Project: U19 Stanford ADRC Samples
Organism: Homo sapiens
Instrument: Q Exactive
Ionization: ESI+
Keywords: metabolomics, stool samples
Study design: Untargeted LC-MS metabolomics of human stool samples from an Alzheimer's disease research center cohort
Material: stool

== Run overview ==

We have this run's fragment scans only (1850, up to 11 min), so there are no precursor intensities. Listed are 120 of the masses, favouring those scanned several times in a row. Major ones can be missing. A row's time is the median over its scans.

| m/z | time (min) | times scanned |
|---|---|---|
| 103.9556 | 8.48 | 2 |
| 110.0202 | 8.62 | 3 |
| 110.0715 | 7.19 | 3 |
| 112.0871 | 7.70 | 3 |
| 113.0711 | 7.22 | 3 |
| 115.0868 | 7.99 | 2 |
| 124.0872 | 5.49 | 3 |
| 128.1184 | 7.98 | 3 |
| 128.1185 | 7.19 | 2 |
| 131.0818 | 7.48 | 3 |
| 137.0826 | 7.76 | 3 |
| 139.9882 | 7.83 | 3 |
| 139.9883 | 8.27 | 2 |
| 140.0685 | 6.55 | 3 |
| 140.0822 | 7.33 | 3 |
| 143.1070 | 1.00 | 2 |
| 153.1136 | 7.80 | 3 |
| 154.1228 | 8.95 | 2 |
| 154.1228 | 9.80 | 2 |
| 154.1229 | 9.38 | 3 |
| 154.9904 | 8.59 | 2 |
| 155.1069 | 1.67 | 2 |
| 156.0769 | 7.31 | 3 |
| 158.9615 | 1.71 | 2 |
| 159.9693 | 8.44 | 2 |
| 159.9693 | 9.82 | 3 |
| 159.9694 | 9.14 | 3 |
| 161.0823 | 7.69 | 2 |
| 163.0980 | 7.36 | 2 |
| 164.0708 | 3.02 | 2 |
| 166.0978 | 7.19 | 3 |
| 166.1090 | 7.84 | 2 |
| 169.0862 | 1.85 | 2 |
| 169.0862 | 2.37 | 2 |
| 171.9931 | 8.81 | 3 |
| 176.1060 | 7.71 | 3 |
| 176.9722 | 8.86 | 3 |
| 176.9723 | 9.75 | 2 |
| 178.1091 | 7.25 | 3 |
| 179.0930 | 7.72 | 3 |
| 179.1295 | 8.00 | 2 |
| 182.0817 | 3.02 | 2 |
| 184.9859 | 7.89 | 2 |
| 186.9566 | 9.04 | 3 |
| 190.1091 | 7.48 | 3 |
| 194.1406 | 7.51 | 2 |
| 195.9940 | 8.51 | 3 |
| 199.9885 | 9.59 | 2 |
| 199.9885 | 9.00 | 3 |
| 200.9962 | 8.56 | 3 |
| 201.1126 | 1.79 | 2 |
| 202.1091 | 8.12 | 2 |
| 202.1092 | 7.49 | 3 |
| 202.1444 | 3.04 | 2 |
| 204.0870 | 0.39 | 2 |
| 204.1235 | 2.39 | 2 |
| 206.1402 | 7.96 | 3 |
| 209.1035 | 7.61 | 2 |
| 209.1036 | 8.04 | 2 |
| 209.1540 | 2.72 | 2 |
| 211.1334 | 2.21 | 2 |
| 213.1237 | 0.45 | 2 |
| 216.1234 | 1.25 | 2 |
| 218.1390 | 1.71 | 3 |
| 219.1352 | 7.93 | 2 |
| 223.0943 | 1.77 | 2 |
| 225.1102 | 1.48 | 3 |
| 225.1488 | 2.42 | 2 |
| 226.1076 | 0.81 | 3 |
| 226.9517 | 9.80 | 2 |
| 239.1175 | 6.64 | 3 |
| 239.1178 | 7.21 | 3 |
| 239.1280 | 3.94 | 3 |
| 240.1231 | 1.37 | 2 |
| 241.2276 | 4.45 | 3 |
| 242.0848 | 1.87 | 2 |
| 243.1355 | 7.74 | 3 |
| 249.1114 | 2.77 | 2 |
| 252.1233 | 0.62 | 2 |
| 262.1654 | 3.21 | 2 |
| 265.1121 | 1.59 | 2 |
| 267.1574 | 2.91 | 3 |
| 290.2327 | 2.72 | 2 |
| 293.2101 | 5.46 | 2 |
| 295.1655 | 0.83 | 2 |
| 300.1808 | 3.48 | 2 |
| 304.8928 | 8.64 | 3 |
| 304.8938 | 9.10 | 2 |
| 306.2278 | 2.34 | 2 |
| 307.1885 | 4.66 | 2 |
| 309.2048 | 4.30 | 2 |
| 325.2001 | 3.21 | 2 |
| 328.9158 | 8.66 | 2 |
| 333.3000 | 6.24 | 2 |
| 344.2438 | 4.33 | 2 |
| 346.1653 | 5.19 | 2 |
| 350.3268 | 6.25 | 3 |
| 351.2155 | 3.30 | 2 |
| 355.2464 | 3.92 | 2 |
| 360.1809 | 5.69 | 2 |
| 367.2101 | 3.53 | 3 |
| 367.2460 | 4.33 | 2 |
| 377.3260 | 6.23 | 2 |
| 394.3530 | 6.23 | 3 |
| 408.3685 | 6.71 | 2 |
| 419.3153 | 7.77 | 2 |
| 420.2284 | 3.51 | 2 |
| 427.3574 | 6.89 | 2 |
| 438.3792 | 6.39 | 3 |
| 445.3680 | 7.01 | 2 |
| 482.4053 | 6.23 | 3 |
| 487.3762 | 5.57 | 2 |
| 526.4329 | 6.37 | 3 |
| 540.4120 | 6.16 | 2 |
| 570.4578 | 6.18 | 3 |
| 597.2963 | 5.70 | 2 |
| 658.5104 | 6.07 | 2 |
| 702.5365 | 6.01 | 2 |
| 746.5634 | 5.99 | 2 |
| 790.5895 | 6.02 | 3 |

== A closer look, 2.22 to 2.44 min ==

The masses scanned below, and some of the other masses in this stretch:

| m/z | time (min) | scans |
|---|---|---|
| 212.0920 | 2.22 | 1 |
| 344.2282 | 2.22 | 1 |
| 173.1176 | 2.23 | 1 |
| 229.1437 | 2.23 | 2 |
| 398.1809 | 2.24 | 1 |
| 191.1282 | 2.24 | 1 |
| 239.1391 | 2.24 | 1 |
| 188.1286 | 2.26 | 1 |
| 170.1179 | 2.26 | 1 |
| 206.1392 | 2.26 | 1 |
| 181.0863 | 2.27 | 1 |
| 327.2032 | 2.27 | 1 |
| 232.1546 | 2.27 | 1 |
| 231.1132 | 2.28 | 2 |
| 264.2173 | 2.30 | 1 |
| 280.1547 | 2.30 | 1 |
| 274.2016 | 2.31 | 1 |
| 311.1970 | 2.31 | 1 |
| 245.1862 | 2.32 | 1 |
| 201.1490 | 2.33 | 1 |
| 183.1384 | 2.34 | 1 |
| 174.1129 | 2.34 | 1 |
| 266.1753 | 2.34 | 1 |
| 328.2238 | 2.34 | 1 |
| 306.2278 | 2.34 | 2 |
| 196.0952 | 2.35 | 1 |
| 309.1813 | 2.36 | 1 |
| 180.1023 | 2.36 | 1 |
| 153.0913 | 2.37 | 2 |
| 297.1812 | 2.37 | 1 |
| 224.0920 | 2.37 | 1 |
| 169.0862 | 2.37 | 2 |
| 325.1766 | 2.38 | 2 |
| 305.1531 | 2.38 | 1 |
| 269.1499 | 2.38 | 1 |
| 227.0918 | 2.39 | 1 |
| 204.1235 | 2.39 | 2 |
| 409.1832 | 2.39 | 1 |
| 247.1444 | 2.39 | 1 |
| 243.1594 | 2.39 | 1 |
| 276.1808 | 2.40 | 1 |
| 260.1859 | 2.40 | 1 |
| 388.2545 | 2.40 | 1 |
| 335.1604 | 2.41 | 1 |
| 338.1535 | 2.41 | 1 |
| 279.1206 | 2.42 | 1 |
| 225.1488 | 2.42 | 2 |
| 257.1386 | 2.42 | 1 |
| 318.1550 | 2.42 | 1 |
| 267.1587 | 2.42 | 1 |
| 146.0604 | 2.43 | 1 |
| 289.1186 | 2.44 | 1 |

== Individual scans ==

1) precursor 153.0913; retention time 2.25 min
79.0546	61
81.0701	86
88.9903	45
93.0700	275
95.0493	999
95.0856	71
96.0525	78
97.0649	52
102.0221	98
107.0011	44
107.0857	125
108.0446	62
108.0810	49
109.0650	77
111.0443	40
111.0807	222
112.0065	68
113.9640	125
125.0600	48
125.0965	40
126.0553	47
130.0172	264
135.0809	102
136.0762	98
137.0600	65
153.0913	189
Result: Ion C9H13O2+, likely [M+H]+ of C9H12O2; structure open.
Fragment ions: 153.0913 = C9H13O2+ (precursor); 137.0600 = C8H9O2+ (loss of CH4); 135.0809 = C9H11O+ (loss of H2O); 125.0965 = C8H13O+ (loss of CO); 125.0600 = C7H9O2+ (loss of C2H4); 111.0807 = C7H11O+ (loss of C2H2O); 111.0443 = C6H7O2+ (loss of C3H6); 109.0650 = C7H9O+ (loss of C2H4O); 107.0857 = C8H11+ (loss of CH2O2); 97.0649 = C6H9O+ (loss of C3H4O); 95.0856 = C7H11+ (loss of C2H2O2); 95.0493 = C6H7O+ (loss of C3H6O); 93.0700 = C7H9+ (loss of C2H4O2); 81.0701 = C6H9+ (loss of C3H4O2); 79.0546 = C6H7+ (loss of C3H6O2)

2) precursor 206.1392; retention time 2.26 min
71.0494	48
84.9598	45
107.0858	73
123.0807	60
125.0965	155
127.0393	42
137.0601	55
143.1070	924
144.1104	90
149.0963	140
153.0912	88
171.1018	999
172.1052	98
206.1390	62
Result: Ion C9H20NO4+, likely [M+NH4]+ of C9H16O4; structure open.
Fragment ions: 206.1390 = C9H20NO4+ (precursor); 171.1018 = C9H15O3+ (loss of H2O + NH3); 153.0912 = C9H13O2+ (loss of 2 H2O + NH3); 143.1070 = C8H15O2+ (loss of CH5NO2); 125.0965 = C8H13O+; 123.0807 = C8H11O+; 107.0858 = C8H11+; 71.0494 = C4H7O+ (loss of C5H13NO3)

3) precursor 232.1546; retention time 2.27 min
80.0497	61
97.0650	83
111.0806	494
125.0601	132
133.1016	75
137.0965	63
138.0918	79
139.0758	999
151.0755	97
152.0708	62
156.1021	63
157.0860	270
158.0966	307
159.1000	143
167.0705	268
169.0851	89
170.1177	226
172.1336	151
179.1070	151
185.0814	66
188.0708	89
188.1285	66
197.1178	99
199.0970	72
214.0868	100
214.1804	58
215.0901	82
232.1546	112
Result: Ion formula C11H22NO4+; adduct and structure open. This scan alone may not settle the call.
Fragment ions: 232.1546 = C11H22NO4+ (precursor); 197.1178 = C11H17O3+ (loss of H2O + NH3); 188.1285 = C9H18NO3+ (loss of C2H4O); 179.1070 = C11H15O2+ (loss of 2 H2O + NH3); 172.1336 = C9H18NO2+ (loss of C2H4O2); 170.1177 = C9H16NO2+ (loss of C2H6O2); 157.0860 = C8H13O3+ (loss of C3H9NO); 156.1021 = C8H14NO2+ (loss of C3H8O2); 152.0708 = C8H10NO2+; 151.0755 = C9H11O2+; 139.0758 = C8H11O2+; 137.0965 = C9H13O+; 133.1016 = C10H13+; 125.0601 = C7H9O2+; 111.0806 = C7H11O+ (loss of C4H11NO3); 97.0650 = C6H9O+ (loss of C5H13NO3)

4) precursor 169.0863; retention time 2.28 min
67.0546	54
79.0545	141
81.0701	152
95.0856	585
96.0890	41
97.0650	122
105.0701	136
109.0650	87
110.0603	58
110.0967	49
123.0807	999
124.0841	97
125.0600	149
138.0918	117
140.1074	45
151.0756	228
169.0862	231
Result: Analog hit: Terrein | CCCC1CC(=O)C(=O)C1=O | [M+H]+ | delta +14.0157 | +CH2. So [M+H]+ of C9H12O3. The link is tentative.
Fragment ions: 169.0862 = C9H13O3+ (precursor); 151.0756 = C9H11O2+ (loss of H2O); 125.0600 = C7H9O2+ (loss of C2H4O); 123.0807 = C8H11O+ (loss of CH2O2); 109.0650 = C7H9O+ (loss of C2H4O2); 105.0701 = C8H9+ (loss of CH2O2 + H2O); 97.0650 = C6H9O+ (loss of C3H4O2); 95.0856 = C7H11+ (loss of C2H2O3); 81.0701 = C6H9+ (loss of C3H4O3); 79.0545 = C6H7+ (loss of C3H6O3); 67.0546 = C5H7+ (loss of C4H6O3)

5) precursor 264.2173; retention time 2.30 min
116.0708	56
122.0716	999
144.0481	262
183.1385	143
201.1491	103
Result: Tentative composition C13H30NO4+. This scan alone may not settle the call.

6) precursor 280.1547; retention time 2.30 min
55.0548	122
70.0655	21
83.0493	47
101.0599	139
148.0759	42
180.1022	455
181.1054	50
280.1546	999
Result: Tentative composition C15H22NO4+.
Fragment ions: 280.1546 = C15H22NO4+ (precursor); 180.1022 = C10H14NO2+ (loss of C5H8O2); 148.0759 = C9H10NO+ (loss of C6H12O3); 101.0599 = C5H9O2+ (loss of C10H13NO2); 83.0493 = C5H7O+ (loss of C10H15NO3); 70.0655 = C4H8N+; 55.0548 = C4H7+

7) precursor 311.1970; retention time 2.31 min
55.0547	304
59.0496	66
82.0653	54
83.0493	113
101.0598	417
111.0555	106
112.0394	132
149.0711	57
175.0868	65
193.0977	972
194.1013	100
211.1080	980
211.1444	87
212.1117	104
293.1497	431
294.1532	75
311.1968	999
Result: Tentative composition C16H27N2O4+. This ion alone may not settle the call.
Fragment ions: 311.1968 = C16H27N2O4+ (precursor); 211.1444 = C11H19N2O2+ (loss of C5H8O2); 211.1080 = C10H15N2O3+ (loss of C6H12O); 193.0977 = C10H13N2O2+ (loss of C6H14O2); 149.0711 = C8H9N2O+ (loss of C8H18O3); 112.0394 = C5H6NO2+ (loss of C11H21NO2); 111.0555 = C5H7N2O+; 101.0598 = C5H9O2+; 83.0493 = C5H7O+; 82.0653 = C5H8N+; 59.0496 = C3H7O+; 55.0547 = C4H7+

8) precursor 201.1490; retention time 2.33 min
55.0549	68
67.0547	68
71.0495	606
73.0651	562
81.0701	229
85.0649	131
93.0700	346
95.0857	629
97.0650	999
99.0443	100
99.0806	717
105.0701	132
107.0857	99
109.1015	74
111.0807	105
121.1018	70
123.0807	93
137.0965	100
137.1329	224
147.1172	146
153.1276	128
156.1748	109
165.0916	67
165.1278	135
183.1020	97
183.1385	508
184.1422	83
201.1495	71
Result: Ion formula C11H21O3+; adduct and structure open.
Fragment ions: 201.1495 = C11H21O3+ (precursor); 183.1385 = C11H19O2+ (loss of H2O); 165.1278 = C11H17O+ (loss of 2 H2O); 153.1276 = C10H17O+ (loss of CH4O2); 147.1172 = C11H15+ (loss of 3 H2O); 137.1329 = C10H17+ (loss of CH2O2 + H2O); 137.0965 = C9H13O+; 123.0807 = C8H11O+; 121.1018 = C9H13+; 111.0807 = C7H11O+ (loss of C4H10O2); 109.1015 = C8H13+ (loss of C3H8O3); 107.0857 = C8H11+; 105.0701 = C8H9+; 99.0806 = C6H11O+ (loss of C5H10O2); 99.0443 = C5H7O2+ (loss of C6H14O); 97.0650 = C6H9O+ (loss of C5H12O2); 95.0857 = C7H11+ (loss of C4H10O3); 93.0700 = C7H9+; 85.0649 = C5H9O+ (loss of C6H12O2); 81.0701 = C6H9+ (loss of C5H12O3); 73.0651 = C4H9O+ (loss of C7H12O2); 71.0495 = C4H7O+ (loss of C7H14O2); 67.0547 = C5H7+ (loss of C6H14O3); 55.0549 = C4H7+ (loss of C7H14O3)

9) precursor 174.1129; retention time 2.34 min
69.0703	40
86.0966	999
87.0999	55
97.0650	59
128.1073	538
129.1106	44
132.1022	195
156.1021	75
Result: C8H15NO3, seen as [M+H]+. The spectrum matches N-acetyl-l-leucine, CC(=O)NC(CC(C)C)C(=O)O (MSI level 2). Alternative with the same formula: N-Acetyl-D-allo-isoleucine (CCC(C)C(NC(C)=O)C(=O)O).
Fragment ions: 156.1021 = C8H14NO2+ (loss of H2O); 132.1022 = C6H14NO2+ (loss of C2H2O); 128.1073 = C7H14NO+ (loss of CH2O2); 86.0966 = C5H12N+ (loss of C3H4O3)

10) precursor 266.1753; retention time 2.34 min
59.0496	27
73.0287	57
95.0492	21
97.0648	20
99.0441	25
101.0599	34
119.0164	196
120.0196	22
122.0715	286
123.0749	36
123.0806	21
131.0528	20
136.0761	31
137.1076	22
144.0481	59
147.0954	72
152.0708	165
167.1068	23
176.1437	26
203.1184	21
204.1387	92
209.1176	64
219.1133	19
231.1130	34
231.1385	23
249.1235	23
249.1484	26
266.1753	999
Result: Ion C15H24NO3+, likely [M+H]+ of C15H23NO3; structure open.

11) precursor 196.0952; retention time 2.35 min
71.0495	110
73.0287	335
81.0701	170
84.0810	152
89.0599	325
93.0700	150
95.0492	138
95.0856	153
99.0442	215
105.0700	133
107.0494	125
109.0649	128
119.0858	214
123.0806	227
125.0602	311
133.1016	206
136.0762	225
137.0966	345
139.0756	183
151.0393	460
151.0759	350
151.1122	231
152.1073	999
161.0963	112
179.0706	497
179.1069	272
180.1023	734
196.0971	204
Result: Comes out with scan 9, and together they fit one molecule, C8H15NO3, as [M+H]+ there and [M+Na]+ here. That would make the ion C8H15NNaO3+.

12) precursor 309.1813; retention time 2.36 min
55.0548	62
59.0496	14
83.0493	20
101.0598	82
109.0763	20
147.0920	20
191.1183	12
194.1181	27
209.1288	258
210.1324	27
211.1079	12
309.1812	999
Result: Tentative composition C16H25N2O4+.
Fragment ions: 309.1812 = C16H25N2O4+ (precursor); 211.1079 = C10H15N2O3+ (loss of C6H10O); 209.1288 = C11H17N2O2+ (loss of C5H8O2); 194.1181 = C11H16NO2+ (loss of C5H9NO2); 191.1183 = C11H15N2O+ (loss of C5H10O3); 147.0920 = C9H11N2+ (loss of C7H14O4); 109.0763 = C6H9N2+; 101.0598 = C5H9O2+; 83.0493 = C5H7O+; 59.0496 = C3H7O+; 55.0548 = C4H7+

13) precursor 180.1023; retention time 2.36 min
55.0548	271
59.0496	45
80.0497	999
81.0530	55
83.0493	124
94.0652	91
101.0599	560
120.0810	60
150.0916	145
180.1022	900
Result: Ion formula C10H14NO2+; adduct and structure open.
Fragment ions: 180.1022 = C10H14NO2+ (precursor); 150.0916 = C9H12NO+ (loss of CH2O); 120.0810 = C8H10N+ (loss of C2H4O2); 101.0599 = C5H9O2+ (loss of C5H5N); 94.0652 = C6H8N+ (loss of C4H6O2); 83.0493 = C5H7O+ (loss of C5H7NO); 80.0497 = C5H6N+ (loss of C5H8O2); 59.0496 = C3H7O+ (loss of C7H7NO); 55.0548 = C4H7+ (loss of C6H7NO2)
Candidates for C10H14NO2 [M]+, with the chance of each: carboxybutylpyridinium, O=C(O)CCCC[n+]1ccccc1: 15%; other: 85%

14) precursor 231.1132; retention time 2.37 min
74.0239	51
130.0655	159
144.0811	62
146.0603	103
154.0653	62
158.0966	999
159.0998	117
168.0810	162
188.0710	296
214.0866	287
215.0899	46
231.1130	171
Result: [M+H]+ of Tetrahydroharman-3-carboxylic acid (C13H14N2O2); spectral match. CC1NC(C(=O)O)Cc2c1[nH]c1ccccc21.
Fragment ions: 231.1130 = C13H15N2O2+ (precursor); 214.0866 = C13H12NO2+ (loss of NH3); 188.0710 = C11H10NO2+ (loss of C2H5N); 168.0810 = C12H10N+ (loss of CH5NO2); 158.0966 = C11H12N+ (loss of C2H3NO2); 154.0653 = C11H8N+ (loss of C2H7NO2); 146.0603 = C9H8NO+ (loss of C4H7NO); 144.0811 = C10H10N+ (loss of C3H5NO2); 130.0655 = C9H8N+ indolylmethyl (quinolinium); 74.0239 = C2H4NO2+ (loss of C11H11N)

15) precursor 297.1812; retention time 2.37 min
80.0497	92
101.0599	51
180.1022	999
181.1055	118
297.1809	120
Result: Tentative composition C15H25N2O4+. This scan alone may not settle the call.
Fragment ions: 297.1809 = C15H25N2O4+ (precursor); 180.1022 = C10H14NO2+ (loss of C5H11NO2); 101.0599 = C5H9O2+ (loss of C10H16N2O2); 80.0497 = C5H6N+

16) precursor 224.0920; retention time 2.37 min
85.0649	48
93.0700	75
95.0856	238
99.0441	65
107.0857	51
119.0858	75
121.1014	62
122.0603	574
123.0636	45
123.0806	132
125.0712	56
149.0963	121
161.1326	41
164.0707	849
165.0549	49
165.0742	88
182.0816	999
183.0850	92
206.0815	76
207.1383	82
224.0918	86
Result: Ion formula C11H14NO4+; adduct and structure open.
Fragment ions: 224.0918 = C11H14NO4+ (precursor); 206.0815 = C11H12NO3+ (loss of H2O); 182.0816 = C9H12NO3+ (loss of C2H2O); 165.0549 = C9H9O3+ (loss of C2H5NO); 164.0707 = C9H10NO2+ (loss of C2H4O2); 149.0963 = C10H13O+ (loss of CHNO3); 123.0806 = C8H11O+ (loss of C3H3NO3); 122.0603 = C7H8NO+ (loss of C4H6O3); 121.1014 = C9H13+ (loss of C2HNO4); 119.0858 = C9H11+ (loss of C2H3NO4); 107.0857 = C8H11+ (loss of C3H3NO4); 99.0441 = C5H7O2+ (loss of C6H7NO2); 95.0856 = C7H11+ (loss of C4H3NO4); 93.0700 = C7H9+ (loss of C4H5NO4); 85.0649 = C5H9O+ (loss of C6H5NO3)

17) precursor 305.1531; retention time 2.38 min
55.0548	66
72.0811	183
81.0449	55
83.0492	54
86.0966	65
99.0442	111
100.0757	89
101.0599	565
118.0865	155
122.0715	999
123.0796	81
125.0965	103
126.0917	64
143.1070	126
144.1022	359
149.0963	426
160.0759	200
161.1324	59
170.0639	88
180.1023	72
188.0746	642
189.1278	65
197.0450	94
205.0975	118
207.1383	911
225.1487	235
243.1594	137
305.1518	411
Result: Ion C13H25N2O4S+, likely [M+H]+ of C13H24N2O4S; structure open. This scan alone may not settle the call.
Fragment ions: 305.1518 = C13H25N2O4S+ (precursor); 243.1594 = C13H23O4+ (loss of H2N2S); 225.1487 = C13H21O3+ (loss of H4N2OS); 207.1383 = C13H19O2+; 205.0975 = C11H13N2O2+; 188.0746 = C8H14NO2S+ (loss of C5H11NO2); 180.1023 = C10H14NO2+; 170.0639 = C8H12NOS+ (loss of C5H13NO3); 161.1324 = C12H17+; 160.0759 = C10H10NO+; 149.0963 = C10H13O+; 144.1022 = C7H14NO2+ (loss of C6H11NO2S); 143.1070 = C8H15O2+ (loss of C5H10N2O2S); 126.0917 = C7H12NO+ (loss of C6H13NO3S); 125.0965 = C8H13O+ (loss of C5H12N2O3S); 118.0865 = C5H12NO2+ (loss of C8H13NO2S); 101.0599 = C5H9O2+; 100.0757 = C5H10NO+; 99.0442 = C5H7O2+; 86.0966 = C5H12N+; 83.0492 = C5H7O+; 81.0449 = C4H5N2+; 72.0811 = C4H10N+; 55.0548 = C4H7+

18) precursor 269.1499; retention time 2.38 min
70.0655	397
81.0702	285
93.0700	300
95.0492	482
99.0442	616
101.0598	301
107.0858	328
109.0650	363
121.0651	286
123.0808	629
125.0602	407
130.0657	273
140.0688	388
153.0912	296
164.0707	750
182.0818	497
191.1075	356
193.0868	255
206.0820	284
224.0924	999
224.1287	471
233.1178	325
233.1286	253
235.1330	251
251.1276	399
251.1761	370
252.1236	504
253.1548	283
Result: Tentative composition C13H21N2O4+.
Fragment ions: 252.1236 = C13H18NO4+ (loss of NH3); 233.1286 = C13H17N2O2+ (loss of 2 H2O); 224.1287 = C12H18NO3+ (loss of CH3NO); 224.0924 = C11H14NO4+ (loss of C2H7N); 206.0820 = C11H12NO3+; 193.0868 = C11H13O3+ (loss of C2H8N2O); 191.1075 = C12H15O2+ (loss of CH6N2O2); 182.0818 = C9H12NO3+ (loss of C4H9NO); 164.0707 = C9H10NO2+ (loss of C4H11NO2); 153.0912 = C9H13O2+ (loss of C4H8N2O2); 130.0657 = C9H8N+; 125.0602 = C7H9O2+ (loss of C6H12N2O2); 123.0808 = C8H11O+ (loss of C5H10N2O3); 121.0651 = C8H9O+ (loss of C5H12N2O3); 109.0650 = C7H9O+ (loss of C6H12N2O3); 107.0858 = C8H11+ (loss of C5H10N2O4); 101.0598 = C5H9O2+ (loss of C8H12N2O2); 99.0442 = C5H7O2+ (loss of C8H14N2O2); 95.0492 = C6H7O+ (loss of C7H14N2O3); 93.0700 = C7H9+ (loss of C6H12N2O4); 81.0702 = C6H9+ (loss of C7H12N2O4); 70.0655 = C4H8N+ (loss of C9H13NO4)

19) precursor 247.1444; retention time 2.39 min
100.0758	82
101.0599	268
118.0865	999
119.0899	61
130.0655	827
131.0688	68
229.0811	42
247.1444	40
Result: Ion formula C14H19N2O2+; adduct and structure open.
Fragment ions: 247.1444 = C14H19N2O2+ (precursor); 130.0655 = C9H8N+ (loss of C5H11NO2); 118.0865 = C5H12NO2+ (loss of C9H7N); 101.0599 = C5H9O2+ (loss of C9H10N2); 100.0758 = C5H10NO+ (loss of C9H9NO)

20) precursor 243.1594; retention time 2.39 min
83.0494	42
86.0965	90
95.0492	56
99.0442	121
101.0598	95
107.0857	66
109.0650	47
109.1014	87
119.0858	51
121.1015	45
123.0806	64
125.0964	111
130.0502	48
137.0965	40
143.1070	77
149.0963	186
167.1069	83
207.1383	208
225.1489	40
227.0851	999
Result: Ion C13H23O4+, likely [M+H]+ of C13H22O4; structure open. Some main peaks are unassigned, so the spectrum may be mixed.

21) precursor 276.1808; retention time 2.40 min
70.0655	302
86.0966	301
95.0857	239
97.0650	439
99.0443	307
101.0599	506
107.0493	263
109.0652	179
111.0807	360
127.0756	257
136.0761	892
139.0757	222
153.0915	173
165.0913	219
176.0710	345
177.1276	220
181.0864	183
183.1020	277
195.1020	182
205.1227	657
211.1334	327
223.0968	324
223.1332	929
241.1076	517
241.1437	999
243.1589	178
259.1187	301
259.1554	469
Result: Ion formula C13H26NO5+; adduct and structure open.
Fragment ions: 259.1554 = C13H23O5+ (loss of NH3); 241.1437 = C13H21O4+ (loss of H2O + NH3); 223.1332 = C13H19O3+ (loss of 2 H2O + NH3); 211.1334 = C12H19O3+; 205.1227 = C13H17O2+; 195.1020 = C11H15O3+; 183.1020 = C10H15O3+; 181.0864 = C10H13O3+; 177.1276 = C12H17O+; 165.0913 = C10H13O2+; 139.0757 = C8H11O2+; 127.0756 = C7H11O2+ (loss of C6H15NO3); 111.0807 = C7H11O+ (loss of C6H15NO4); 109.0652 = C7H9O+; 107.0493 = C7H7O+; 101.0599 = C5H9O2+ (loss of C8H17NO3); 99.0443 = C5H7O2+ (loss of C8H19NO3); 97.0650 = C6H9O+ (loss of C7H17NO4); 95.0857 = C7H11+ (loss of C6H15NO5)

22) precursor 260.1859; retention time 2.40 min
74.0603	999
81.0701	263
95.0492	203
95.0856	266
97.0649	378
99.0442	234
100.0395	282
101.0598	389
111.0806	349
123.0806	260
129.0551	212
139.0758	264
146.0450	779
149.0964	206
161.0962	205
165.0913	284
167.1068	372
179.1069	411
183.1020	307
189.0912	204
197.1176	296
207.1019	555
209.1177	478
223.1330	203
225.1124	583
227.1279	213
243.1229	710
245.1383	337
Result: Elutes with scan 20, and together they fit one molecule, C13H22O4, as [M+H]+ there and [M+NH4]+ here. The ion is then C13H26NO4+.
Fragment ions: 197.1176 = C11H17O3+; 183.1020 = C10H15O3+; 179.1069 = C11H15O2+; 167.1068 = C10H15O2+; 165.0913 = C10H13O2+; 161.0962 = C11H13O+; 149.0964 = C10H13O+; 139.0758 = C8H11O2+; 129.0551 = C6H9O3+ (loss of C7H17NO); 123.0806 = C8H11O+; 111.0806 = C7H11O+ (loss of C6H15NO3); 101.0598 = C5H9O2+ (loss of C8H17NO2); 99.0442 = C5H7O2+ (loss of C8H19NO2); 97.0649 = C6H9O+ (loss of C7H17NO3); 95.0856 = C7H11+ (loss of C6H15NO4); 95.0492 = C6H7O+; 81.0701 = C6H9+ (loss of C7H17NO4)

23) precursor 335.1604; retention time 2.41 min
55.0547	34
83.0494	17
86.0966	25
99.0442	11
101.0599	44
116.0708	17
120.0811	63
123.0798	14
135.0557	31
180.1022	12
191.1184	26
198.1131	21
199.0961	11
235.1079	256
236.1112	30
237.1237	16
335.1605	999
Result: Tentative composition C17H23N2O5+. This scan alone may not settle the call.
Fragment ions: 335.1605 = C17H23N2O5+ (precursor); 237.1237 = C12H17N2O3+ (loss of C5H6O2); 235.1079 = C12H15N2O3+ (loss of C5H8O2); 199.0961 = C10H15O4+ (loss of C7H8N2O); 198.1131 = C10H16NO3+ (loss of C7H7NO2); 191.1184 = C11H15N2O+ (loss of C6H8O4); 180.1022 = C10H14NO2+ (loss of C7H9NO3); 135.0557 = C7H7N2O+; 123.0798 = C8H11O+; 120.0811 = C8H10N+; 116.0708 = C5H10NO2+; 101.0599 = C5H9O2+; 99.0442 = C5H7O2+; 86.0966 = C5H12N+; 83.0494 = C5H7O+; 55.0547 = C4H7+

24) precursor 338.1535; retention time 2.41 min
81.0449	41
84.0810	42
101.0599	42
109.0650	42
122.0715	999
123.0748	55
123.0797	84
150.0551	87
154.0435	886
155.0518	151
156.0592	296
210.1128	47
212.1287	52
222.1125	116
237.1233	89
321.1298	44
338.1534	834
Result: Ion C16H24N3O3S+; neutral C16H23N3O3S, RDBE 7; structure open.
Fragment ions: 338.1534 = C16H24N3O3S+ (precursor); 237.1233 = C12H17N2O3+ (loss of C4H7NS); 222.1125 = C12H16NO3+ (loss of C4H8N2S); 212.1287 = C11H18NO3+ (loss of C5H6N2S); 210.1128 = C11H16NO3+ (loss of C5H8N2S); 156.0592 = C6H10N3S+ (loss of C10H14O3); 155.0518 = C6H9N3S+•; 154.0435 = C6H8N3S+ (loss of C10H16O3); 150.0551 = C8H8NO2+ (loss of C8H16N2OS); 122.0715 = C6H8N3+; 109.0650 = C7H9O+; 101.0599 = C5H9O2+; 84.0810 = C5H10N+; 81.0449 = C4H5N2+

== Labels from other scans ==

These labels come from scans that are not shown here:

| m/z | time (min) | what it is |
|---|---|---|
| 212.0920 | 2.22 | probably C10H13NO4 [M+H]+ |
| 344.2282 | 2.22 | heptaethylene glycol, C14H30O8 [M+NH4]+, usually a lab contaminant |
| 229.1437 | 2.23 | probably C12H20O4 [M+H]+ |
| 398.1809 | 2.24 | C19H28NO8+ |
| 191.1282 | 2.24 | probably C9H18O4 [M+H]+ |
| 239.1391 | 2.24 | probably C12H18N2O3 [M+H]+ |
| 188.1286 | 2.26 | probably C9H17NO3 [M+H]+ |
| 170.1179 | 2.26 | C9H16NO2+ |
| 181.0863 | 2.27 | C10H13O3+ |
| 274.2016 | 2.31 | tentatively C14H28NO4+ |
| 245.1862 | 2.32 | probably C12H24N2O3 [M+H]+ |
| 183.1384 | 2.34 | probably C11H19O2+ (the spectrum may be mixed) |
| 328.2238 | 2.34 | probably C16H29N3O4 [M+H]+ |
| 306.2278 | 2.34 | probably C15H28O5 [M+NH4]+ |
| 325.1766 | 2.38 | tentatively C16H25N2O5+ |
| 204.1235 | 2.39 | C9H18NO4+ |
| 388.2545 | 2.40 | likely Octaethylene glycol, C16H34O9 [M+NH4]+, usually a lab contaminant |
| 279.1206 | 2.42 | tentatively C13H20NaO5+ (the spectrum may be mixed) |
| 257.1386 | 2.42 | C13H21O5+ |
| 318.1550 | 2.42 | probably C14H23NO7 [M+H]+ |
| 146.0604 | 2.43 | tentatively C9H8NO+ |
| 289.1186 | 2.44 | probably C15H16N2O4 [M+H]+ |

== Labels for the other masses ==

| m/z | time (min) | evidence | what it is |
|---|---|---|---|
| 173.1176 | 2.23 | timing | probably [M+H-H2O]+ of the molecule that gives 191.1282 (C9H18O4) |
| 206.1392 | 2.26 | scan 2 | probably C9H16O4 [M+NH4]+ |
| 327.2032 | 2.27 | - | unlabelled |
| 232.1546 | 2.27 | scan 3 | probably C11H22NO4+ |
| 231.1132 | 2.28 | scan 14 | putatively Tetrahydroharman-3-carboxylic acid, C13H14N2O2 [M+H]+ |
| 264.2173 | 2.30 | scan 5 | tentatively C13H30NO4+ |
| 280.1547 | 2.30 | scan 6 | tentatively C15H22NO4+ |
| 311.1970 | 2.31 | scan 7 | tentatively C16H27N2O4+ |
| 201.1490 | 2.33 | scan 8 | C11H21O3+ |
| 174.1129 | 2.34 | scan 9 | putatively N-acetyl-l-leucine or an isomer, C8H15NO3 [M+H]+ |
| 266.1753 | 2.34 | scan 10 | probably C15H23NO3 [M+H]+ |
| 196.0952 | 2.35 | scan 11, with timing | probably [M+Na]+ of the molecule that gives 174.1129 (putatively N-acetyl-l-leucine or an isomer) |
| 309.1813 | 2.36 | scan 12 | tentatively C16H25N2O4+ |
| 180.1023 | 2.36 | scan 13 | C10H14NO2+ |
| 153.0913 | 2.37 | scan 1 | probably C9H12O2 [M+H]+ |
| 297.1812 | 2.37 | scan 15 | tentatively C15H25N2O4+ |
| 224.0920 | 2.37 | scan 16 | C11H14NO4+ |
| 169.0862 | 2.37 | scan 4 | probably C9H12O3 [M+H]+ |
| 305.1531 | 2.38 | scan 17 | probably C13H24N2O4S [M+H]+ |
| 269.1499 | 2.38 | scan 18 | tentatively C13H21N2O4+ |
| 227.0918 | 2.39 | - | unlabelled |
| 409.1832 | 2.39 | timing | probably [M+K]+ of the molecule that gives 388.2545 (likely Octaethylene glycol), usually a lab contaminant |
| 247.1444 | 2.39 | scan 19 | C14H19N2O2+ |
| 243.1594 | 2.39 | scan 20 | probably C13H22O4 [M+H]+ (the spectrum may be mixed) |
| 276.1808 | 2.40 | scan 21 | C13H26NO5+ |
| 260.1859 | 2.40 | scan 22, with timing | probably [M+NH4]+ of the molecule that gives 243.1594 (C13H22O4) |
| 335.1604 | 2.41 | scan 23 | tentatively C17H23N2O5+ |
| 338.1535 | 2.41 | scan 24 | C16H24N3O3S+ |
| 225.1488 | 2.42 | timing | probably [M+H-H2O]+ of the molecule that gives 243.1594 (C13H22O4) |
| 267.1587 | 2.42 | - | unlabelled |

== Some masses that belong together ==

- At 2.24 min, 2 masses probably come from one molecule, C9H18O4: 191.1282 [M+H]+ and 173.1176 [M+H-H2O]+.
- At 2.34 min, 2 masses probably come from one molecule, putatively N-acetyl-l-leucine or an isomer (C8H15NO3): 174.1129 [M+H]+ and 196.0952 [M+Na]+.
- At 2.39 min, 3 masses probably come from one molecule, C13H22O4: 243.1594 [M+H]+, 260.1859 [M+NH4]+ and 225.1488 [M+H-H2O]+.
- At 2.40 min, 2 masses probably come from one molecule, likely Octaethylene glycol (C16H34O9), usually a lab contaminant: 388.2545 [M+NH4]+ and 409.1832 [M+K]+.